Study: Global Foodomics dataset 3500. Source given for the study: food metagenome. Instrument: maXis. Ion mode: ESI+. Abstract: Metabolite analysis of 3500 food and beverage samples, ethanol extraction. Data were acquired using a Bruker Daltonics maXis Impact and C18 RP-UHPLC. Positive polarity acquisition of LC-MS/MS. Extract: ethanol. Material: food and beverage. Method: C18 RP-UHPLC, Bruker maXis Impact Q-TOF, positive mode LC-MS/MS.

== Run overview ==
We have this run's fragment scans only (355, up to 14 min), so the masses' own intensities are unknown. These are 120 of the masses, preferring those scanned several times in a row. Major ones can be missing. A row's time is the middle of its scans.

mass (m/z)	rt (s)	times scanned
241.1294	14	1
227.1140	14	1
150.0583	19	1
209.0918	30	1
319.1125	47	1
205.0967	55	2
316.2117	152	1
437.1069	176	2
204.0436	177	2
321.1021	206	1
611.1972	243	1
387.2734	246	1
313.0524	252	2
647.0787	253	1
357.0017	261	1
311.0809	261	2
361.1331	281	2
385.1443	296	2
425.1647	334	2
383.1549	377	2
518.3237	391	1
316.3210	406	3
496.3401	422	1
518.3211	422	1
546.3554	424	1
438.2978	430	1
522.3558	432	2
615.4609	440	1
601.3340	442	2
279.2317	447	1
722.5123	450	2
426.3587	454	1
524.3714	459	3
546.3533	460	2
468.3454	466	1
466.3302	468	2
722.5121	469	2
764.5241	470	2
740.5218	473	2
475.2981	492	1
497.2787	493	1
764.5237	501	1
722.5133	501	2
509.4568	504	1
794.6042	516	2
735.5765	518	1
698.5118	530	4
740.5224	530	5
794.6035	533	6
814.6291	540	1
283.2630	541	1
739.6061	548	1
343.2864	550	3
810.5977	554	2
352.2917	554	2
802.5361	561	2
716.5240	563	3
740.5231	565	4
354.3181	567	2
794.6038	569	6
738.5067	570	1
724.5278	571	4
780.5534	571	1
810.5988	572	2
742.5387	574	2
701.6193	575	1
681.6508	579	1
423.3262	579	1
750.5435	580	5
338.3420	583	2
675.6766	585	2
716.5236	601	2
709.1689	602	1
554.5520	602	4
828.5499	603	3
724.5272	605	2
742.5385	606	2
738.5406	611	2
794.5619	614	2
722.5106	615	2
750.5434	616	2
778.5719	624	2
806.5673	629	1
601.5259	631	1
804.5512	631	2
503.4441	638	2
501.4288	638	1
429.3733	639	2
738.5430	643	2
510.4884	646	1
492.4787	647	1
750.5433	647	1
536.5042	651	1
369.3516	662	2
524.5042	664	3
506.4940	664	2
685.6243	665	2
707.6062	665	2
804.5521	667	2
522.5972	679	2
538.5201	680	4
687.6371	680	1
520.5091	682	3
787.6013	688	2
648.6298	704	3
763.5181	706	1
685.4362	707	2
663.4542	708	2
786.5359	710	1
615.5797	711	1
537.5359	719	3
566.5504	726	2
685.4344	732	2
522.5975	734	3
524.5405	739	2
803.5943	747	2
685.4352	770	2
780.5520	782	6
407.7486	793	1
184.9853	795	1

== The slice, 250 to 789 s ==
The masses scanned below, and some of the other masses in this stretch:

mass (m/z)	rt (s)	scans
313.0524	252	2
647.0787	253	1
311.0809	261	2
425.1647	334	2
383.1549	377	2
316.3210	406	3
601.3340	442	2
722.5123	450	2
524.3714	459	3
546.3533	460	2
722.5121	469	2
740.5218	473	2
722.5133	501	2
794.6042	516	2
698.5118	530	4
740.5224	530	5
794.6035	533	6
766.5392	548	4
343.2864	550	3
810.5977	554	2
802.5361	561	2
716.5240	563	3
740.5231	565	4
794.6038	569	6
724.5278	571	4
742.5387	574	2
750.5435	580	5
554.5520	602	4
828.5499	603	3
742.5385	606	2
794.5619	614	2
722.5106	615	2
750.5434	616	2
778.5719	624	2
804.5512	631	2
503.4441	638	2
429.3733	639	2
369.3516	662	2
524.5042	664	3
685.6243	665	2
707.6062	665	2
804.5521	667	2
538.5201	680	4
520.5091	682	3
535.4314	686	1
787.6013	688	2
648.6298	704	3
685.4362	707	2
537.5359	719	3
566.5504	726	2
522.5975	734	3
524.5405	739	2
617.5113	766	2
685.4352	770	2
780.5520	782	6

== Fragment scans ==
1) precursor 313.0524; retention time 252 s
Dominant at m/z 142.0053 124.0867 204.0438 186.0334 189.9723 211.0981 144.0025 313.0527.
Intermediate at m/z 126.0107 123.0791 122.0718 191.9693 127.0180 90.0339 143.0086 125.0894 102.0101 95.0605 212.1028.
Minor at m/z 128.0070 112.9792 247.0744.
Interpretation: Tentatively Cc1cc(C)nc(NS(=O)(=O)c2ccc(N)c(Cl)c2)n1 (C12H13ClN4O2S, [M+H]+). Likely class: Benzene and substituted derivatives.
Candidates for C12H13ClN4O2S [M+H]+, with the chance of each:
  Cc1cc(C)nc(NS(=O)(=O)c2ccc(N)c(Cl)c2)n1: 0.65
  Cc1cc(C)nc(NS(=O)(=O)c2ccc(N)cc2Cl)n1: 0.05
  not listed: 0.30

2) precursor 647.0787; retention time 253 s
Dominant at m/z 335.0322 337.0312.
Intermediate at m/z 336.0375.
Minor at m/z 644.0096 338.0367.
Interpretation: Appears at about the same time as scan 1, and the two masses fit one molecule, C12H13ClN4O2S, as [M+H]+ there and [2M+Na]+ here. Tentatively Cc1cc(C)nc(NS(=O)(=O)c2ccc(N)c(Cl)c2)n1 (C12H13ClN4O2S, [2M+Na]+). Likely class: Benzene and substituted derivatives. Another ion of the same compound would help confirm this.

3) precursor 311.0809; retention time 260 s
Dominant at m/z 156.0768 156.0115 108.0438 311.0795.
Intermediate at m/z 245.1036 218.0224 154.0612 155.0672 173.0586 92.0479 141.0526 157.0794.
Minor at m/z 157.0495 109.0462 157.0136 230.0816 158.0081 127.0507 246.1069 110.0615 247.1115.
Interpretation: [M+H]+ of C12H14N4O4S, probably Sulfadimethoxine, COc1cc(NS(=O)(=O)c2ccc(N)cc2)nc(OC)n1.
Candidates for C12H14N4O4S [M+H]+, with the chance of each:
  Sulfadimethoxine, COc1cc(NS(=O)(=O)c2ccc(N)cc2)nc(OC)n1: 0.79
  sulphamoprine, COc1cc(OC)nc(NS(=O)(=O)c2ccc(N)cc2)n1: 0.09
  Sulfadoxine, COc1ncnc(NS(=O)(=O)c2ccc(N)cc2)c1OC: 0.05
  not listed: 0.07

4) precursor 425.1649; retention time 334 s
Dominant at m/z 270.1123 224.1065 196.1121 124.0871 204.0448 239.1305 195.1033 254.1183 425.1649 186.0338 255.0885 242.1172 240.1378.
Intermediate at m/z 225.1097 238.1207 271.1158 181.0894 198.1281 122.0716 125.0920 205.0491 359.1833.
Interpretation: Tentative formulas, best first: C22H25N4O3S+ 0.20. Fragments with one fitting formula: 124.0871 C6H10N3+.

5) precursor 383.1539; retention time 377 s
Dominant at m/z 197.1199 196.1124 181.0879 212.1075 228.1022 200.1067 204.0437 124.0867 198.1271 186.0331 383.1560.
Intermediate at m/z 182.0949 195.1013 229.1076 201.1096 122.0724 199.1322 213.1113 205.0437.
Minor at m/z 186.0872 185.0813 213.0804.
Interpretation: Best ion formula, uncertain: C20H23N4O2S+. Likely class: Benzene and substituted derivatives.

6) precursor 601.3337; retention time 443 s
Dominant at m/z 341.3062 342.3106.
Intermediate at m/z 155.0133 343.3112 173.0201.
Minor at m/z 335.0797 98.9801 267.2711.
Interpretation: Likely the lipid LPI 18:0 (C27H53O12P, [M+H]+).

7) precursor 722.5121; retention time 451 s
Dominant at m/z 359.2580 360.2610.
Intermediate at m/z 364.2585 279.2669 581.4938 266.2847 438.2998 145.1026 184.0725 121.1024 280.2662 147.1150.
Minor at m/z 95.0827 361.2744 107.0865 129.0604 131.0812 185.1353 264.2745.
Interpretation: Best ion formula, uncertain: C41H73NO7P+. Another ion of the same compound would help confirm this.

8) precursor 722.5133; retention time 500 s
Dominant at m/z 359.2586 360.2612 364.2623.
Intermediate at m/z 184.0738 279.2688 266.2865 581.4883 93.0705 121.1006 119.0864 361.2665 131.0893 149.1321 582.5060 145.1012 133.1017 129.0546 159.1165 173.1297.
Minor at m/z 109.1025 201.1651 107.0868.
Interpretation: Composition C41H73NO7P+; not identified further. Likely class: Glycerophospholipids.

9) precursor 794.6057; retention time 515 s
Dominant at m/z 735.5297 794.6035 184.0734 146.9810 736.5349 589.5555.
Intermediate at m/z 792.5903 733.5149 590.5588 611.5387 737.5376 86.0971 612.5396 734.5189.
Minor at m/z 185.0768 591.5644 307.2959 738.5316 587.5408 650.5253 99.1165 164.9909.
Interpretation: Likely the lipid PC O-38:5 (C46H84NO7P, [M+H]+). A better scan would help confirm this.

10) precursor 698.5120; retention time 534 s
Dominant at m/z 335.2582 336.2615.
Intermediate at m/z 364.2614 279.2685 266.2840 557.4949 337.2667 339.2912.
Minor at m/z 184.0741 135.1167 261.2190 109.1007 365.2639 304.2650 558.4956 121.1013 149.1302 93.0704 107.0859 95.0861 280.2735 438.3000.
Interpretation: Likely formula C39H72NO7P ([M+H]+, ion C39H73NO7P+). Likely class: Glycerophospholipids.

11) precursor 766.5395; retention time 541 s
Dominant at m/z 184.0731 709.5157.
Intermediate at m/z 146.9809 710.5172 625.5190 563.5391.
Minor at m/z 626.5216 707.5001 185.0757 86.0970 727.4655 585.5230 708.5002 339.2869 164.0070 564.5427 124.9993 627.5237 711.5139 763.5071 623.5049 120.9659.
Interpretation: Composition C43H77NO8P+; not identified further. Likely class: Glycerophospholipids. A better scan would help confirm this.

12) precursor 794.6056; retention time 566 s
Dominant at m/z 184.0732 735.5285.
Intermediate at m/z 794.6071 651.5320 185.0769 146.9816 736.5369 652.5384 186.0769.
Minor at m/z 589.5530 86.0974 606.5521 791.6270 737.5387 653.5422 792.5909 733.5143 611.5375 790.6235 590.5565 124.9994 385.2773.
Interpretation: Best ion formula, uncertain: C46H85NO7P+. Another ion of the same compound would help confirm this.

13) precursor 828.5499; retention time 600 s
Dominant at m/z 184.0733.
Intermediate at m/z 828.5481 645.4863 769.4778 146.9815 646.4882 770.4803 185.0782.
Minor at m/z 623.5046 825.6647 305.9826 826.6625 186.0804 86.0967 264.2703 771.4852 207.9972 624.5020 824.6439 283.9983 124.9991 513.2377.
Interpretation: Best ion formula, uncertain: C46H80NNaO8P+. Likely class: Glycerophospholipids.

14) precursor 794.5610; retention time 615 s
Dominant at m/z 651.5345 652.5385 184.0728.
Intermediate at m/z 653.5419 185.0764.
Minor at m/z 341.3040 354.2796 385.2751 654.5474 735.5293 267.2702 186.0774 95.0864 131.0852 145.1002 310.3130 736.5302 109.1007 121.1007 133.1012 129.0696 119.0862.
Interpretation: Best ion formula, uncertain: C45H79NO8P+. What was isolated is the M+2 isotope of that ion.

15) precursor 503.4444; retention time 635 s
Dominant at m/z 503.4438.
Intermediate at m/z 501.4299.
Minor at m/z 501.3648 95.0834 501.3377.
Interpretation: Composition C31H60NaO3+; not identified further. Another ion of the same compound would help confirm this.

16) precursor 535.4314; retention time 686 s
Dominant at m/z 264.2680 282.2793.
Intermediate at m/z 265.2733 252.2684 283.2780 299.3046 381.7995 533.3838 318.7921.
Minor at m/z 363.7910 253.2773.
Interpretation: Tentative formulas, best first: C28H59N2O7+ 0.47.

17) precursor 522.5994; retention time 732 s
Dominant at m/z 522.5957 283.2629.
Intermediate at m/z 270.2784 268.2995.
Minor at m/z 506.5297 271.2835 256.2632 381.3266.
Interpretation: Best ion formula, uncertain: C36H76N+. A better scan would help confirm this.

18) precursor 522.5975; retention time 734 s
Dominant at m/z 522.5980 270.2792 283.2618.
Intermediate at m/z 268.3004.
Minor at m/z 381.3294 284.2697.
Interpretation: Best ion formula, uncertain: C36H76N+. A better scan would help confirm this.

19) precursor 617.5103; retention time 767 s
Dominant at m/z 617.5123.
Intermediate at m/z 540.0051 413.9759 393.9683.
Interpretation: Reads as inorganic or metal-containing ion. A better scan would help confirm this.

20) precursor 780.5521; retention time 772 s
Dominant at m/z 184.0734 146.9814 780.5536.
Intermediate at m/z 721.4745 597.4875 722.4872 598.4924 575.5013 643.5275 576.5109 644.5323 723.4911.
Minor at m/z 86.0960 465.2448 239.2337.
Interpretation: Best ion formula, uncertain: C42H80NNaO8P+.

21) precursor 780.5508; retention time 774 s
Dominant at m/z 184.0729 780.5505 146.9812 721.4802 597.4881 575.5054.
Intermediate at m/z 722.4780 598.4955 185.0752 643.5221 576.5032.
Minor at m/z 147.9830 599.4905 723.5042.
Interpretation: Best ion formula, uncertain: C42H80NNaO8P+.

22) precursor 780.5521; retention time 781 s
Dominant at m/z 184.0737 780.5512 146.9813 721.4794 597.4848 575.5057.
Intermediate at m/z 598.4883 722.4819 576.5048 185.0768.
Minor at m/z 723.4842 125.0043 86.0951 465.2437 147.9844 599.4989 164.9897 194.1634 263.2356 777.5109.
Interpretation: Best ion formula, uncertain: C42H80NNaO8P+. Likely class: Glycerophospholipids.

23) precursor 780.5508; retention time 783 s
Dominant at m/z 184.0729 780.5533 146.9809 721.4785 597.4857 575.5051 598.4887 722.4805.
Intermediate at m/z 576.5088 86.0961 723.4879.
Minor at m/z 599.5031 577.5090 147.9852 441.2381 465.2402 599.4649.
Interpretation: Best ion formula, uncertain: C42H80NNaO8P+. Likely class: Glycerophospholipids.

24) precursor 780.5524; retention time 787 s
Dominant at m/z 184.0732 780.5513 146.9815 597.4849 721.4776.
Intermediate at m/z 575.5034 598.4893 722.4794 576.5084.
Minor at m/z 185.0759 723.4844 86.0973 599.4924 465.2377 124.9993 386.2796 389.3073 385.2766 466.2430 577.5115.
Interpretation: Best ion formula, uncertain: C42H80NNaO8P+.

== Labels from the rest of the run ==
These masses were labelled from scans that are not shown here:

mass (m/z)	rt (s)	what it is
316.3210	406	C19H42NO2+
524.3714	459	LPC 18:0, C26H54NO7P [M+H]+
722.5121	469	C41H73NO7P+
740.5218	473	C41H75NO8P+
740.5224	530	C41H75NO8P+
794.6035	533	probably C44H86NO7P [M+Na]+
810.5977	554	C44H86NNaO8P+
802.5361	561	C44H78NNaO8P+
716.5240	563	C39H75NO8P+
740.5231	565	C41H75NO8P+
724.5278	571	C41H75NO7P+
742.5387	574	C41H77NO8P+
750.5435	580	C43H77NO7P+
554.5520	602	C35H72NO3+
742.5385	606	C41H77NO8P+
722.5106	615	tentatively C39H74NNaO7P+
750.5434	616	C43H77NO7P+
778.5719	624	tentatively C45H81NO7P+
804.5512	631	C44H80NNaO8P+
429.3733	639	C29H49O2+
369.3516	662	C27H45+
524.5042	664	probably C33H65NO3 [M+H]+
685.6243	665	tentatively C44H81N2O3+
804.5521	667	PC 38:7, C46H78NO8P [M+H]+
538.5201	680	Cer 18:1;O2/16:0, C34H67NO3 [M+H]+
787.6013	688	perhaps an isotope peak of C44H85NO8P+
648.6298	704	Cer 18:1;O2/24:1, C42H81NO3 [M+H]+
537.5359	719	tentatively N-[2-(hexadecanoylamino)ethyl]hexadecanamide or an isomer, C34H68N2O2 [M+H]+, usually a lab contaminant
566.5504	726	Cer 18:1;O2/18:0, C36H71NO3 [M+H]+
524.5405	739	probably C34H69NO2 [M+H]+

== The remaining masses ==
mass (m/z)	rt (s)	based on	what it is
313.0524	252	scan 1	tentatively Cc1cc(C)nc(NS(=O)(=O)c2ccc(N)c(Cl)c2)n1, C12H13ClN4O2S [M+H]+, often an added standard
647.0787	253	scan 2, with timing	probably [2M+Na]+ of the molecule that gives 313.0524 (tentatively Cc1cc(C)nc(NS(=O)(=O)c2ccc(N)c(Cl)c2)n1), often an added standard
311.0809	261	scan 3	likely Sulfadimethoxine, C12H14N4O4S [M+H]+, often an added standard
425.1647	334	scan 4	no label
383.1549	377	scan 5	tentatively C20H23N4O2S+
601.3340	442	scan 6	likely LPI 18:0, C27H53O12P [M+H]+
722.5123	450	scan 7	tentatively C41H73NO7P+
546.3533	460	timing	probably [M+Na]+ of the molecule that gives 524.3714 (LPC 18:0)
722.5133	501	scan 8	C41H73NO7P+
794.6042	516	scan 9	likely PC O-38:5, C46H84NO7P [M+H]+
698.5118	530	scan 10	probably C39H72NO7P [M+H]+
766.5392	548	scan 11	probably C43H77NO8P+
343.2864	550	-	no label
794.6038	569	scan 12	tentatively C46H85NO7P+
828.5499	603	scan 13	tentatively C46H80NNaO8P+
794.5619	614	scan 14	perhaps an isotope peak of C45H79NO8P+
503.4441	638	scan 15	probably C31H60NaO3+
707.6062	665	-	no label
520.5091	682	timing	probably [M+H-H2O]+ of the molecule that gives 538.5201 (Cer 18:1;O2/16:0)
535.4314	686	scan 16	no label
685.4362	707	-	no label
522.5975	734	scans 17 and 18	tentatively C36H76N+
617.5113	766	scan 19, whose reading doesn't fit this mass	no label
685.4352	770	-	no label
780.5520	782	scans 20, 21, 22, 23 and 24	tentatively C42H80NNaO8P+

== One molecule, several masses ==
- At 252 s, 2 masses probably come from one molecule, tentatively Cc1cc(C)nc(NS(=O)(=O)c2ccc(N)c(Cl)c2)n1 (C12H13ClN4O2S), often an added standard: 313.0524 [M+H]+ and 647.0787 [2M+Na]+.
- At 459 s, 2 masses probably come from one molecule, LPC 18:0 (C26H54NO7P): 524.3714 [M+H]+ and 546.3533 [M+Na]+.
- At 680 s, 2 masses probably come from one molecule, Cer 18:1;O2/16:0 (C34H67NO3): 538.5201 [M+H]+ and 520.5091 [M+H-H2O]+.